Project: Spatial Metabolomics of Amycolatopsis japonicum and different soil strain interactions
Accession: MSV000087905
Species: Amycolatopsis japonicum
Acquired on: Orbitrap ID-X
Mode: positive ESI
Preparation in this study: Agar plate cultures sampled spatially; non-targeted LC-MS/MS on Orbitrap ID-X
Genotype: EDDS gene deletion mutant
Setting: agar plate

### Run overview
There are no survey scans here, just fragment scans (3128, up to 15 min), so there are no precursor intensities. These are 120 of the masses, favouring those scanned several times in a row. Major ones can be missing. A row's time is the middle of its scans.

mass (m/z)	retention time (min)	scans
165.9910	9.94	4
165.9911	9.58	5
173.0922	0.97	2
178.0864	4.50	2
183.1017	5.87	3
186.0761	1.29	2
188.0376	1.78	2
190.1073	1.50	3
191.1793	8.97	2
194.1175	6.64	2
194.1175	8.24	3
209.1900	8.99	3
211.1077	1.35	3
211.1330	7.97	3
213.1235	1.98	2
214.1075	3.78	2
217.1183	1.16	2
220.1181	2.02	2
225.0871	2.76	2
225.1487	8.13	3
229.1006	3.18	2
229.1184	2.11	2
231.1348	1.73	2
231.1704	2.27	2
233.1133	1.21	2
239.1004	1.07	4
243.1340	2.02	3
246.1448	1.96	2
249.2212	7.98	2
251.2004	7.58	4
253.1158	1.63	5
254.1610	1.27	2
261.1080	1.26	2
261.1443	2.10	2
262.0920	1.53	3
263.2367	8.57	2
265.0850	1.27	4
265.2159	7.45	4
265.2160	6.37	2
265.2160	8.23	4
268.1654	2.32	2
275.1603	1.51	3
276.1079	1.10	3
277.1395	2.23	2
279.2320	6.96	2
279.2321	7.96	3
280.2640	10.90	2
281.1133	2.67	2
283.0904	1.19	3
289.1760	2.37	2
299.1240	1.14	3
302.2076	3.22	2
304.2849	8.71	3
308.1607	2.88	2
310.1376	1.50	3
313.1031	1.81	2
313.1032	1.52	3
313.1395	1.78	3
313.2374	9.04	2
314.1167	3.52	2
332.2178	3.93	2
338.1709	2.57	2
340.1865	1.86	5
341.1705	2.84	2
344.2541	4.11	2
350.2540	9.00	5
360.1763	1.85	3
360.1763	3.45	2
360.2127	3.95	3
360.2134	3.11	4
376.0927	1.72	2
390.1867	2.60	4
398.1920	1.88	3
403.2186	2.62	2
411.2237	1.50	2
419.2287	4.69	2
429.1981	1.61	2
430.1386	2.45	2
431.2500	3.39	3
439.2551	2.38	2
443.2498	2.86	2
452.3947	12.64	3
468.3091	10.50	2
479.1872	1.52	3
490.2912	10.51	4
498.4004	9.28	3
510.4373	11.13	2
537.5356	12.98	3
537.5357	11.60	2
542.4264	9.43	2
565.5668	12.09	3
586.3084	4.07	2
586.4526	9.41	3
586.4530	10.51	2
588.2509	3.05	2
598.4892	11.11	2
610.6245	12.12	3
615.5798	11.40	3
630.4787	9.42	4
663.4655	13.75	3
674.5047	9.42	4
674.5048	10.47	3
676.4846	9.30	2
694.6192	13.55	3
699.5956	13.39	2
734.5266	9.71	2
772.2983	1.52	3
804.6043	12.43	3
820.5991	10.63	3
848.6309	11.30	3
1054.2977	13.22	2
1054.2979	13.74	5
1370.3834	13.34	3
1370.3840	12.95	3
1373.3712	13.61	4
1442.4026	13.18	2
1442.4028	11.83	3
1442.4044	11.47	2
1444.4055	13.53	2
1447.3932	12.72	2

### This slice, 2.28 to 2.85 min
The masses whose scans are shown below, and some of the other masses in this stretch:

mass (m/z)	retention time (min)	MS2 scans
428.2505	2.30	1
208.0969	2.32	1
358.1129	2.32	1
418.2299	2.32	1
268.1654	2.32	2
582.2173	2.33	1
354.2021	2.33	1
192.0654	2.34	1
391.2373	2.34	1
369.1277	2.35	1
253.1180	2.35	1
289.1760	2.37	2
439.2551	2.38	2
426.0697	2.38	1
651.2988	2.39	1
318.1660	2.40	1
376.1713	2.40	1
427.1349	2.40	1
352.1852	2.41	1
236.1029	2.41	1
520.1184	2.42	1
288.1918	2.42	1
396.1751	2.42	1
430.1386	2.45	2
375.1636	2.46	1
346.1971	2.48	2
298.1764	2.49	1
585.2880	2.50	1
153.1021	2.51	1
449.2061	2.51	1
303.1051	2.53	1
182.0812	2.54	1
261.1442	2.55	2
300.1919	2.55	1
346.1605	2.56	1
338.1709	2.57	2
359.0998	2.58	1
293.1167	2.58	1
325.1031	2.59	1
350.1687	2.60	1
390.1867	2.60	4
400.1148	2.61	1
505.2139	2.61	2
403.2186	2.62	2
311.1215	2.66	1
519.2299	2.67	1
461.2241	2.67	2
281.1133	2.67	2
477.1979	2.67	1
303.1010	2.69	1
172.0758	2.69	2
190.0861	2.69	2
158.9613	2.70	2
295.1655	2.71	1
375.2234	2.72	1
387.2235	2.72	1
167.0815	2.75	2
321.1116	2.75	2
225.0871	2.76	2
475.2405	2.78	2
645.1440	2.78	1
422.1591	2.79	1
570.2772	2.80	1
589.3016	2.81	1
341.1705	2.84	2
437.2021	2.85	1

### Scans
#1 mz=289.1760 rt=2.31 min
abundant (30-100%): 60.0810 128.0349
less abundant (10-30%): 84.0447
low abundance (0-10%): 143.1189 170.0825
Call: By mass alone: 84.0447 C4H6NO+, 60.0810 C3H10N+.

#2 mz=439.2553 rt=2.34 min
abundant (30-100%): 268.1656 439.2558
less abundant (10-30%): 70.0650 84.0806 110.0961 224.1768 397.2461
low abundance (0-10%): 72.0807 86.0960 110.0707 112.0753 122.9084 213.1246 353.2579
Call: By mass alone: 112.0753 C6H10NO+, 110.0961 C7H12N+, 110.0707 C5H8N3+, 86.0960 C5H12N+, 84.0806 C5H10N+, 72.0807 C4H10N+, 70.0650 C4H8N+. Possible markers: 110.0707 (histidine immonium), 86.0960 (leucine or isoleucine immonium), 84.0806 (lysine or pipecolate immonium). Tentative formulas, best first: C21H35N4O6+, score 0.12.

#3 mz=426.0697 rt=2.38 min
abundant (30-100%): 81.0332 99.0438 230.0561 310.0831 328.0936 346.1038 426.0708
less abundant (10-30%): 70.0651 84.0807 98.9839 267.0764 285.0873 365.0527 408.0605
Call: Likely formula C16H16N3O9P ([M+H]+, ion C16H17N3O9P+). (p = 0.71).
Assigned peaks: 426.0708 C16H17N3O9P+ precursor; 365.0527 C15H14N2O7P+ (CH3NO2 lost); 346.1038 C16H16N3O6+ (HPO3 lost); 328.0936 C16H14N3O5+ (H3PO4 lost); 310.0831 C14H17NO5P+; 285.0873 C15H13N2O4+; 267.0764 C15H11N2O3+; 230.0561 C11H8N3O3+; 99.0438 C5H7O2+; 98.9839 H4O4P+; 84.0807 C5H10N+; 81.0332 C5H5O+; 70.0651 C4H8N+

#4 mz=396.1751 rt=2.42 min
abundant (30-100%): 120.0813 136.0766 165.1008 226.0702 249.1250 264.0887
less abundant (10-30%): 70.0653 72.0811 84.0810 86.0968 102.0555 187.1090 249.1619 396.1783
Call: Likely formula C18H25N3O7 ([M+H]+, ion C18H26N3O7+). This scan alone may not settle the call. (p = 0.75).
Assigned peaks: 396.1783 C18H26N3O7+ precursor; 264.0887 C16H12N2O2+•; 249.1250 C16H15N3+•; 226.0702 C10H12NO5+; 120.0813 C8H10N+; 102.0555 C4H8NO2+; 86.0968 C5H12N+; 84.0810 C5H10N+; 72.0811 C4H10N+; 70.0653 C4H8N+
Candidates for C18H25N3O7 [M+H]+, with the chance of each: Phe-Glu-Thr, CC(O)C(NC(=O)C(CCC(=O)O)NC(=O)C(N)Cc1ccccc1)C(=O)O 29%; Glu-Phe-Thr, CC(O)C(NC(=O)C(Cc1ccccc1)NC(=O)C(N)CCC(=O)O)C(=O)O 14%; something else 57%

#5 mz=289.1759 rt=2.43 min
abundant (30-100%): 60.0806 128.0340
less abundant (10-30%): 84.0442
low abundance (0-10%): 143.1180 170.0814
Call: Tentative composition C13H25N2O5+. (p = 0.57).
Assigned peaks: 170.0814 C8H12NO3+; 143.1180 C7H15N2O+; 128.0340 C5H6NO3+; 84.0442 C4H6NO+; 60.0806 C3H10N+

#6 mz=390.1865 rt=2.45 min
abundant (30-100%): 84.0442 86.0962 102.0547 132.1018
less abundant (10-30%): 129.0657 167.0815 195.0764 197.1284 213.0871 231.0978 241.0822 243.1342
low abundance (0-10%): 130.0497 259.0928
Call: [M+H]+ of C16H27N3O8; a weak lead is Glu-Glu-Leu, CC(C)CC(NC(=O)C(CCC(=O)O)NC(=O)C(N)CCC(=O)O)C(=O)O or something close to it. (p = 0.52). Likely class: Polypeptides.
Assigned peaks: 259.0928 C10H15N2O6+; 243.1342 C11H19N2O4+; 241.0822 C10H13N2O5+; 231.0978 C9H15N2O5+; 213.0871 C9H13N2O4+; 197.1284 C10H17N2O2+; 195.0764 C9H11N2O3+; 167.0815 C8H11N2O2+; 132.1018 C6H14NO2+; 130.0497 C5H8NO3+; 129.0657 C5H9N2O2+; 102.0547 C4H8NO2+; 86.0962 C5H12N+; 84.0442 C4H6NO+
Candidates for C16H27N3O8 [M+H]+, with the chance of each: Glu-Glu-Leu, CC(C)CC(NC(=O)C(CCC(=O)O)NC(=O)C(N)CCC(=O)O)C(=O)O 34%; Glu-Glu-Ile, CCC(C)C(NC(=O)C(CCC(=O)O)NC(=O)C(N)CCC(=O)O)C(=O)O 10%; something else 56%

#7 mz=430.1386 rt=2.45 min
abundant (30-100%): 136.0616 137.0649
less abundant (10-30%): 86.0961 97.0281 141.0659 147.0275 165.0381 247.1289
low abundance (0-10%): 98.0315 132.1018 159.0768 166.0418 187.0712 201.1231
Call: Likely formula C16H23N5O7S ([M+H]+, ion C16H24N5O7S+). This scan alone may not settle the call. (p = 0.84).
Assigned peaks: 247.1289 C10H19N2O5+; 201.1231 C9H17N2O3+; 187.0712 C7H11N2O4+; 159.0768 C6H11N2O3+; 141.0659 C6H9N2O2+; 136.0616 C5H6N5+; 132.1018 C6H14NO2+; 97.0281 C5H5O2+; 86.0961 C5H12N+
Candidates for C16H23N5O7S [M+H]+, with the chance of each: CSCC1OC(n2cnc3c(NC4OC(CO)C(O)C4O)ncnc32)C(O)C1O (in silico) 16%; something else 84%

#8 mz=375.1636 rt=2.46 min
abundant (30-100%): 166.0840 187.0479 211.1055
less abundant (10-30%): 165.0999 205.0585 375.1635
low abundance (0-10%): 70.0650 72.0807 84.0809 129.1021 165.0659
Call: Tentative composition C16H24N4NaO5+. This ion alone may not settle the call. (p = 0.59).
Assigned peaks: 375.1635 C16H24N4NaO5+ precursor; 211.1055 C8H16N2NaO3+; 205.0585 C8H10N2NaO3+; 187.0479 C8H8N2NaO2+; 166.0840 C7H13NNaO2+; 165.0999 C7H14N2NaO+; 165.0659 C8H9N2O2+; 72.0807 C4H10N+

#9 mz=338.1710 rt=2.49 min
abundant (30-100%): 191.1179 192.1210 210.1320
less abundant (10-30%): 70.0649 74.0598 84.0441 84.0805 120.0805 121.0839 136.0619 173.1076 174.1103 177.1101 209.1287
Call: Tentative composition C16H24N3O5+. This scan alone may not settle the call. (p = 0.77).
Assigned peaks: 209.1287 C11H17N2O2+; 191.1179 C11H15N2O+; 173.1076 C11H13N2+; 136.0619 C7H8N2O+•; 120.0805 C8H10N+; 84.0805 C5H10N+; 84.0441 C4H6NO+; 74.0598 C3H8NO+; 70.0649 C4H8N+

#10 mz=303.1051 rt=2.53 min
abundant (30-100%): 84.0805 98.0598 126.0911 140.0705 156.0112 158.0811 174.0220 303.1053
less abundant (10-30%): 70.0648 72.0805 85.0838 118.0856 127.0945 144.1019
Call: By mass alone: 158.0811 C7H12NO3+, 144.1019 C7H14NO2+, 140.0705 C7H10NO2+, 126.0911 C7H12NO+, 118.0856 C5H12NO2+, 98.0598 C5H8NO+, 84.0805 C5H10N+, 72.0805 C4H10N+, 70.0648 C4H8N+. Possible markers: 84.0805 (lysine or pipecolate immonium).

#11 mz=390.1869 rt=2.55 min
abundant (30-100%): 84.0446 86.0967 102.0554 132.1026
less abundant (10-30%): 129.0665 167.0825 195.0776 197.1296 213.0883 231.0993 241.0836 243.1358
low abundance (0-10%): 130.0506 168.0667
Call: [M+H]+ of C16H27N3O8; a weak lead is Glu-Glu-Leu, CC(C)CC(NC(=O)C(CCC(=O)O)NC(=O)C(N)CCC(=O)O)C(=O)O or something close to it. (p = 0.52). Likely class: Polypeptides.
Assigned peaks: 243.1358 C14H17N3O+•; 241.0836 C13H11N3O2+•; 132.1026 C6H14NO2+; 130.0506 C5H8NO3+; 129.0665 C5H9N2O2+; 102.0554 C4H8NO2+; 86.0967 C5H12N+; 84.0446 C4H6NO+
Candidates for C16H27N3O8 [M+H]+, with the chance of each: Glu-Glu-Leu, CC(C)CC(NC(=O)C(CCC(=O)O)NC(=O)C(N)CCC(=O)O)C(=O)O 34%; Glu-Glu-Ile, CCC(C)C(NC(=O)C(CCC(=O)O)NC(=O)C(N)CCC(=O)O)C(=O)O 10%; something else 56%

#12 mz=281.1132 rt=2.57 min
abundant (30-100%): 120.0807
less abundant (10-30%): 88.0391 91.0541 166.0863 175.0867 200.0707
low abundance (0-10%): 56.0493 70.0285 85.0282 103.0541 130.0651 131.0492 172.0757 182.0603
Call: Putatively Asp-Phe (C13H16N2O5, [M+H]+): NC(CC(=O)O)C(O)=NC(Cc1ccccc1)C(=O)O. Class: Organic acids and derivatives > Carboxylic acids and derivatives.
Assigned peaks: 200.0707 C12H10NO2+; 182.0603 C12H8NO+; 175.0867 C10H11N2O+; 172.0757 C11H10NO+; 166.0863 C9H12NO2+; 131.0492 C9H7O+; 130.0651 C9H8N+; 120.0807 C8H10N+ phenylalanine immonium; 103.0541 C8H7+; 91.0541 C7H7+ benzyl/tropylium; 88.0391 C3H6NO2+; 70.0285 C3H4NO+

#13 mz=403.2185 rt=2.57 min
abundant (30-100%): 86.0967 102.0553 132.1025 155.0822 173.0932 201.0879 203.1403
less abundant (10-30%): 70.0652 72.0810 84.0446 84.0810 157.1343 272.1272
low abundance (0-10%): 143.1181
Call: Likely formula C17H30N4O7 ([M+H]+, ion C17H31N4O7+). This scan alone may not settle the call. (p = 0.88).
Assigned peaks: 272.1272 C16H18NO3+; 157.1343 C8H17N2O+; 155.0822 C7H11N2O2+; 143.1181 C7H15N2O+; 132.1025 C6H14NO2+; 102.0553 C4H8NO2+; 86.0967 C5H12N+; 84.0810 C5H10N+; 84.0446 C4H6NO+; 72.0810 C4H10N+; 70.0652 C4H8N+

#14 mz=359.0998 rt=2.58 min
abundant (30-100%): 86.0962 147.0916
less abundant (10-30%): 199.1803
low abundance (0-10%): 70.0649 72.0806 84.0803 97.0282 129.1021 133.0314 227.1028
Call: [M+H]+ of C14H19N2O7P, probably alpha-ribazole-5'-P, Cc1cc2ncn(C3OC(COP(=O)(O)O)C(O)C3O)c2cc1C. (p = 0.77). Likely class: Purine nucleotides.
Assigned peaks: 227.1028 C10H15N2O4+; 147.0916 C9H11N2+; 97.0282 C5H5O2+; 86.0962 C5H12N+; 72.0806 C4H10N+
Candidates for C14H19N2O7P [M+H]+, with the chance of each: alpha-ribazole-5'-P, Cc1cc2ncn(C3OC(COP(=O)(O)O)C(O)C3O)c2cc1C 77%; Cc1cc2ncn(C3OC(CO)C(OP(=O)(O)O)C3O)c2cc1C 5%; something else 18%

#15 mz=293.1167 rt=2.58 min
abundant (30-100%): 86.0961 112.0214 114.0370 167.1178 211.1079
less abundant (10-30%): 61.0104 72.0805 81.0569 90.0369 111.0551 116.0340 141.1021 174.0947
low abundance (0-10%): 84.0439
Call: Likely formula C11H20N2O5S ([M+H]+, ion C11H21N2O5S+). (p = 0.77). Likely class: Carboxylic acids and derivatives.
Assigned peaks: 211.1079 C10H15N2O3+; 174.0947 C8H16NOS+; 167.1178 C9H15N2O+; 141.1021 C7H13N2O+; 116.0340 C4H6NO3+; 114.0370 C5H8NS+; 112.0214 C5H6NS+; 111.0551 C5H7N2O+; 90.0369 C3H8NS+; 86.0961 C5H12N+; 84.0439 C4H6NO+; 72.0805 C4H10N+; 61.0104 C2H5S+

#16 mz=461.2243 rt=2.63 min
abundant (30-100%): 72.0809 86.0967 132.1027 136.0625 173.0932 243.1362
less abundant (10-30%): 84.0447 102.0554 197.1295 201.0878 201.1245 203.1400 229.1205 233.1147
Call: Likely formula C19H32N4O9 ([M+H]+, ion C19H33N4O9+). (p = 0.89). Likely class: Polypeptides. This scan alone may not settle the call.
Assigned peaks: 243.1362 C14H17N3O+•; 233.1147 C12H15N3O2+•; 229.1205 C13H15N3O+•; 136.0625 C7H8N2O+•; 132.1027 C6H14NO2+; 102.0554 C4H8NO2+; 86.0967 C5H12N+; 84.0447 C4H6NO+; 72.0809 C4H10N+

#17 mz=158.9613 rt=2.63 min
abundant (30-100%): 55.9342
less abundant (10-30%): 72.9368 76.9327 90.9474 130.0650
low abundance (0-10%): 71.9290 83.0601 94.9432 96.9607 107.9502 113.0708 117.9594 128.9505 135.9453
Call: Reads as salt cluster ion. (p = 0.80)

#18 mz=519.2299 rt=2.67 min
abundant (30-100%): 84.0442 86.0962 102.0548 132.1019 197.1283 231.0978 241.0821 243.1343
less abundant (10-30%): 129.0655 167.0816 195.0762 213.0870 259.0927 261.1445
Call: Likely formula C21H34N4O11 ([M+H]+, ion C21H35N4O11+). (p = 0.98).
Assigned peaks: 261.1445 C11H21N2O5+; 259.0927 C10H15N2O6+; 243.1343 C11H19N2O4+; 241.0821 C10H13N2O5+; 231.0978 C9H15N2O5+; 213.0870 C9H13N2O4+; 197.1283 C10H17N2O2+; 195.0762 C9H11N2O3+; 167.0816 C8H11N2O2+; 132.1019 C6H14NO2+; 129.0655 C5H9N2O2+; 102.0548 C4H8NO2+; 86.0962 C5H12N+; 84.0442 C4H6NO+
Candidates for C21H34N4O11 [M+H]+, with the chance of each: CC(C)CC(NC(=O)C(CCC(=O)O)NC(=O)C(CCC(=O)O)NC(=O)C(N)CCC(=O)O)C(=O)O (in silico) 9%; CCC(C)C(NC(=O)C(CCC(=O)O)NC(=O)C(CCC(=O)O)NC(=O)C(N)CCC(=O)O)C(=O)O (in silico) 6%; something else 85%

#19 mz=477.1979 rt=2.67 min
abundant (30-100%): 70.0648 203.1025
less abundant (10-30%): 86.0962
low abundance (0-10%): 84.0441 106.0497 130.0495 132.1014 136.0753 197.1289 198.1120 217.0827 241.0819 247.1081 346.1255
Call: Likely formula C22H28N4O8 ([M+H]+, ion C22H29N4O8+). (p = 0.96). Likely class: Polypeptides.
Assigned peaks: 247.1081 C13H15N2O3+; 241.0819 C10H13N2O5+; 203.1025 C8H15N2O4+; 198.1120 C10H16NO3+; 136.0753 C8H10NO+; 130.0495 C5H8NO3+; 106.0497 C3H8NO3+; 86.0962 C5H12N+; 84.0441 C4H6NO+; 70.0648 C4H8N+
Candidates for C22H28N4O8 [M+H]+, with the chance of each: O=C1CCC(C(=O)NC(Cc2ccc(O)cc2)C(=O)N2CCCC2C(=O)NC(CO)C(=O)O)N1 (in silico) 21%; something else 79%

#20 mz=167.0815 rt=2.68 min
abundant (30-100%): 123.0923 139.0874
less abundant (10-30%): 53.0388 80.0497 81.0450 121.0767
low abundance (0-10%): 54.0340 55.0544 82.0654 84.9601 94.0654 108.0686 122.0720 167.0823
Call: Likely formula C8H10N2O2 ([M+H]+, ion C8H11N2O2+). This scan alone may not settle the call. (p = 0.92).
Assigned peaks: 167.0823 C8H11N2O2+ precursor; 139.0874 C7H11N2O+ (CO lost); 123.0923 C7H11N2+ (CO2 lost); 121.0767 C7H9N2+ (CH2O2 lost); 82.0654 C5H8N+ (C3H3NO2 lost); 81.0450 C4H5N2+ (C4H6O2 lost); 80.0497 C5H6N+ (C3H5NO2 lost); 53.0388 C4H5+

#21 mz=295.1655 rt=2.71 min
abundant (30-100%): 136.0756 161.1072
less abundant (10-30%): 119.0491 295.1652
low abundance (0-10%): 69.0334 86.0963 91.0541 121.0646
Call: H-Tyr-Leu-OH, CC(C)CC(NC(=O)C(N)Cc1ccc(O)cc1)C(=O)O or a close isomer (C15H22N2O4, [M+H]+). (p = 0.91). Likely class: Carboxylic acids and derivatives.
Assigned peaks: 295.1652 C15H23N2O4+ precursor; 161.1072 C10H13N2+; 136.0756 C8H10NO+; 119.0491 C8H7O+; 91.0541 C7H7+; 86.0963 C5H12N+
Candidates for C15H22N2O4 [M+H]+, with the chance of each: H-Tyr-Leu-OH, CC(C)CC(NC(=O)C(N)Cc1ccc(O)cc1)C(=O)O 39%; H-Tyr-Ile-OH, CCC(C)C(NC(=O)C(N)Cc1ccc(O)cc1)C(=O)O 9%; something else 52%

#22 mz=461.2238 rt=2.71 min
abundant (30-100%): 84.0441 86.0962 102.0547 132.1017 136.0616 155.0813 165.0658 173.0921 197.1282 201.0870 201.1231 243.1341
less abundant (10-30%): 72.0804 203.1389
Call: Likely formula C19H32N4O9 ([M+H]+, ion C19H33N4O9+). (p = 0.95). Likely class: Polypeptides.
Assigned peaks: 243.1341 C11H19N2O4+; 203.1389 C9H19N2O3+; 201.1231 C9H17N2O3+; 201.0870 C8H13N2O4+; 197.1282 C10H17N2O2+; 173.0921 C7H13N2O3+; 165.0658 C8H9N2O2+; 155.0813 C7H11N2O2+; 132.1017 C6H14NO2+; 102.0547 C4H8NO2+; 86.0962 C5H12N+; 84.0441 C4H6NO+; 72.0804 C4H10N+

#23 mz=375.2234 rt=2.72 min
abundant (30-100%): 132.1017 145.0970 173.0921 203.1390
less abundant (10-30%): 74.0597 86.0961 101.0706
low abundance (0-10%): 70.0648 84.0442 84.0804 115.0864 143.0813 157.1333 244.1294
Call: Likely formula C16H30N4O6 ([M+H]+, ion C16H31N4O6+). (p = 0.99). Likely class: Polypeptides.
Assigned peaks: 244.1294 C10H18N3O4+; 203.1390 C9H19N2O3+; 173.0921 C7H13N2O3+; 157.1333 C8H17N2O+; 145.0970 C6H13N2O2+; 132.1017 C6H14NO2+; 115.0864 C5H11N2O+; 101.0706 C4H9N2O+; 86.0961 C5H12N+; 84.0804 C5H10N+; 84.0442 C4H6NO+; 74.0597 C3H8NO+; 70.0648 C4H8N+
Candidates for C16H30N4O6 [M+H]+, with the chance of each: CC(C)CC(NC(=O)C(C)NC(=O)C(C)NC(=O)C(N)C(C)O)C(=O)O (in silico) 7%; CCC(C)C(NC(=O)C(C)NC(=O)C(C)NC(=O)C(N)C(C)O)C(=O)O (in silico) 4%; CC(C)CC(NC(=O)C(C)NC(=O)C(N)C(C)O)C(=O)NC(C)C(=O)O 3%; something else 86%

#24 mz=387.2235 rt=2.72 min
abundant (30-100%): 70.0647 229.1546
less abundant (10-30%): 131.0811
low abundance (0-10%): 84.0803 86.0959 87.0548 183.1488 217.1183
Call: Likely formula C17H30N4O6 ([M+H]+, ion C17H31N4O6+). (p = 0.98). Likely class: Polypeptides.
Assigned peaks: 229.1546 C11H21N2O3+; 217.1183 C9H17N2O4+; 183.1488 C10H19N2O+; 131.0811 C5H11N2O2+; 70.0647 C4H8N+
Candidates for C17H30N4O6 [M+H]+, with the chance of each: CCC(C)C(NC(=O)C1CCCN1C(=O)CNC(=O)C(N)C(C)O)C(=O)O (in silico) 8%; CC(C)CC(NC(=O)C1CCCN1C(=O)CNC(=O)C(N)C(C)O)C(=O)O (in silico) 5%; something else 87%

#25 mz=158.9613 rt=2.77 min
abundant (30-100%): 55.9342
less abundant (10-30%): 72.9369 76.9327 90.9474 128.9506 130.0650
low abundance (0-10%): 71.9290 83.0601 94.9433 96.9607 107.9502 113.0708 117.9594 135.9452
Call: Reads as salt cluster ion. (p = 0.80)

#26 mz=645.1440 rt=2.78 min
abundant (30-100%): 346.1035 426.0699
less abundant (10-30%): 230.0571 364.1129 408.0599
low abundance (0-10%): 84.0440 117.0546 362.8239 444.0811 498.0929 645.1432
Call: [M+H]+ of C24H29N4O15P, probably CC(OP(=O)(O)OCC(O)C(O)C(O)Cn1c2nc(=O)[nH]c(=O)c-2cc2ccc(O)cc21)C(=O)NC(CCC(=O)O)C(=O)O. (p = 0.74). Likely class: Carboxylic acids and derivatives.
Assigned peaks: 645.1432 C24H30N4O15P+ precursor; 426.0699 C16H17N3O9P+; 364.1129 C16H18N3O7+; 230.0571 C9H13NO4P+; 117.0546 C5H9O3+; 84.0440 C4H6NO+
Candidates for C24H29N4O15P [M+H]+, with the chance of each: CC(OP(=O)(O)OCC(O)C(O)C(O)Cn1c2nc(=O)[nH]c(=O)c-2cc2ccc(O)cc21)C(=O)NC(CCC(=O)O)C(=O)O 74%; something else 26%

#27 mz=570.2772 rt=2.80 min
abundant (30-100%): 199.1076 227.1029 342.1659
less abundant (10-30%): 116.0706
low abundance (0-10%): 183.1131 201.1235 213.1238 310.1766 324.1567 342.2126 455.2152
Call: Tentative composition C25H40N5O10+. (p = 0.79).
Assigned peaks: 342.1659 C15H24N3O6+; 227.1029 C10H15N2O4+; 201.1235 C9H17N2O3+; 199.1076 C9H15N2O3+; 116.0706 C5H10NO2+
Candidates for C25H39N5O10 [M+H]+, with the chance of each: CCC(C)C(N)C(=O)NC(CC(=O)O)C(=O)N1CCCC1C(=O)NC(CCC(=O)O)C(=O)N1CCCC1C(=O)O (in silico) 13%; something else 87%

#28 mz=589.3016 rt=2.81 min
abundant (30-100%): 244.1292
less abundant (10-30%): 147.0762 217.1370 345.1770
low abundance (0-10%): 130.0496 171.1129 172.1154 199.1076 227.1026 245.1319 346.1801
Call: Likely formula C25H44N6O8S ([M+H]+, ion C25H45N6O8S+). (p = 1.00). Likely class: Polypeptides.
Assigned peaks: 345.1770 C14H25N4O6+; 244.1292 C10H18N3O4+; 217.1370 C10H21N2OS+; 147.0762 C5H11N2O3+; 130.0496 C5H8NO3+

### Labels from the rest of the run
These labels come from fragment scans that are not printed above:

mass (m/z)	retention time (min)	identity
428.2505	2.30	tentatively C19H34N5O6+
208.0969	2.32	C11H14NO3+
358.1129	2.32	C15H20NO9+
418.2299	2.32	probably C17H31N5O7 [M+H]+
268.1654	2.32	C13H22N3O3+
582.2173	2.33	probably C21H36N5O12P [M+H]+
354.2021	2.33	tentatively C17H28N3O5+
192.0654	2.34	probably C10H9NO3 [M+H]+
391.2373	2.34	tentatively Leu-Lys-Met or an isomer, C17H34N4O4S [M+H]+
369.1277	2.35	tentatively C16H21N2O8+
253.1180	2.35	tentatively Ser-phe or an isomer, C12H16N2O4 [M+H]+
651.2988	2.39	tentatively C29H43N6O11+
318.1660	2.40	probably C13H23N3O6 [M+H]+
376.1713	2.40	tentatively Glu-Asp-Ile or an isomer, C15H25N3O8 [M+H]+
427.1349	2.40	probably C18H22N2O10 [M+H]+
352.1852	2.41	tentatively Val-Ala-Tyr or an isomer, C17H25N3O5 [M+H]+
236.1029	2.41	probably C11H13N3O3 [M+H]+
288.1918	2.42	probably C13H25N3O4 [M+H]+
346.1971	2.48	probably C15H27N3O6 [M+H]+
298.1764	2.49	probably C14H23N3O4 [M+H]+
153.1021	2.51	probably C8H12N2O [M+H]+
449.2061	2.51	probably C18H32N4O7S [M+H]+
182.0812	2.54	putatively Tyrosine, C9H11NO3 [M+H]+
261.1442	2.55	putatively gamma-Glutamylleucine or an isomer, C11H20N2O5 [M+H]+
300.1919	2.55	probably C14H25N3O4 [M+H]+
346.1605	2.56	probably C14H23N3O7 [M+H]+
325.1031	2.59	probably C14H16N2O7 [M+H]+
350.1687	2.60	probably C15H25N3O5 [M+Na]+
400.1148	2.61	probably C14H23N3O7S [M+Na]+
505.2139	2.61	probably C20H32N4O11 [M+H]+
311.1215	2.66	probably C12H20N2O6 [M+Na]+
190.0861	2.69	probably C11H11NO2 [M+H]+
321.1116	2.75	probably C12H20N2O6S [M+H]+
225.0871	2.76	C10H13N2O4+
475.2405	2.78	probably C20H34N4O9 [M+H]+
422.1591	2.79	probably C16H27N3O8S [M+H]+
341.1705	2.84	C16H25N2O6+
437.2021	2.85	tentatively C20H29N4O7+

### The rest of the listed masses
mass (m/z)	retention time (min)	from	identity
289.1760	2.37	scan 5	tentatively C13H25N2O5+
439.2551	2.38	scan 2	unknown
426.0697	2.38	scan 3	probably C16H16N3O9P [M+H]+
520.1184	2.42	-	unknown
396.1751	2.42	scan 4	probably C18H25N3O7 [M+H]+
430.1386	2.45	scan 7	probably C16H23N5O7S [M+H]+
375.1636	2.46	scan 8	tentatively C16H24N4NaO5+
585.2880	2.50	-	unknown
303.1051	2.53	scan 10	unknown
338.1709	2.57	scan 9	tentatively C16H24N3O5+
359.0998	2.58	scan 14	likely alpha-ribazole-5'-P, C14H19N2O7P [M+H]+
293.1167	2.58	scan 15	probably C11H20N2O5S [M+H]+
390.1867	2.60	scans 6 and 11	tentatively Glu-Glu-Leu or an isomer, C16H27N3O8 [M+H]+
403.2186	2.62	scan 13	probably C17H30N4O7 [M+H]+
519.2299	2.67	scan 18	probably C21H34N4O11 [M+H]+
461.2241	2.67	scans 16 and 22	probably C19H32N4O9 [M+H]+
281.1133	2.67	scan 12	putatively Asp-Phe, C13H16N2O5 [M+H]+
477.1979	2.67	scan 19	probably C22H28N4O8 [M+H]+
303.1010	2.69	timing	probably [M+H-H2O]+ of the molecule that gives 321.1116 (C12H20N2O6S)
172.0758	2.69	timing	probably [M+H-H2O]+ of the molecule that gives 190.0861 (C11H11NO2)
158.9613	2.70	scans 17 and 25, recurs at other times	probably a salt cluster ion (perhaps background, or a peak's tail)
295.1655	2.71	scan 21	H-Tyr-Leu-OH or an isomer, C15H22N2O4 [M+H]+
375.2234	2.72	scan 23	probably C16H30N4O6 [M+H]+
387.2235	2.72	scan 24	probably C17H30N4O6 [M+H]+
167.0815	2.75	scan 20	probably C8H10N2O2 [M+H]+
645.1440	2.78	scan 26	likely CC(OP(=O)(O)OCC(O)C(O)C(O)Cn1c2nc(=O)[nH]c(=O)c-2cc2ccc(O)cc21)C(=O)NC(CCC(=O)O)C(=O)O, C24H29N4O15P [M+H]+
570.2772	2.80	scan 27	tentatively C25H40N5O10+
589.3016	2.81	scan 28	probably C25H44N6O8S [M+H]+

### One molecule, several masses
- At 2.69 min, 2 masses probably come from one molecule, C11H11NO2: 190.0861 [M+H]+ and 172.0758 [M+H-H2O]+.
- At 2.75 min, 2 masses probably come from one molecule, C12H20N2O6S: 321.1116 [M+H]+ and 303.1010 [M+H-H2O]+.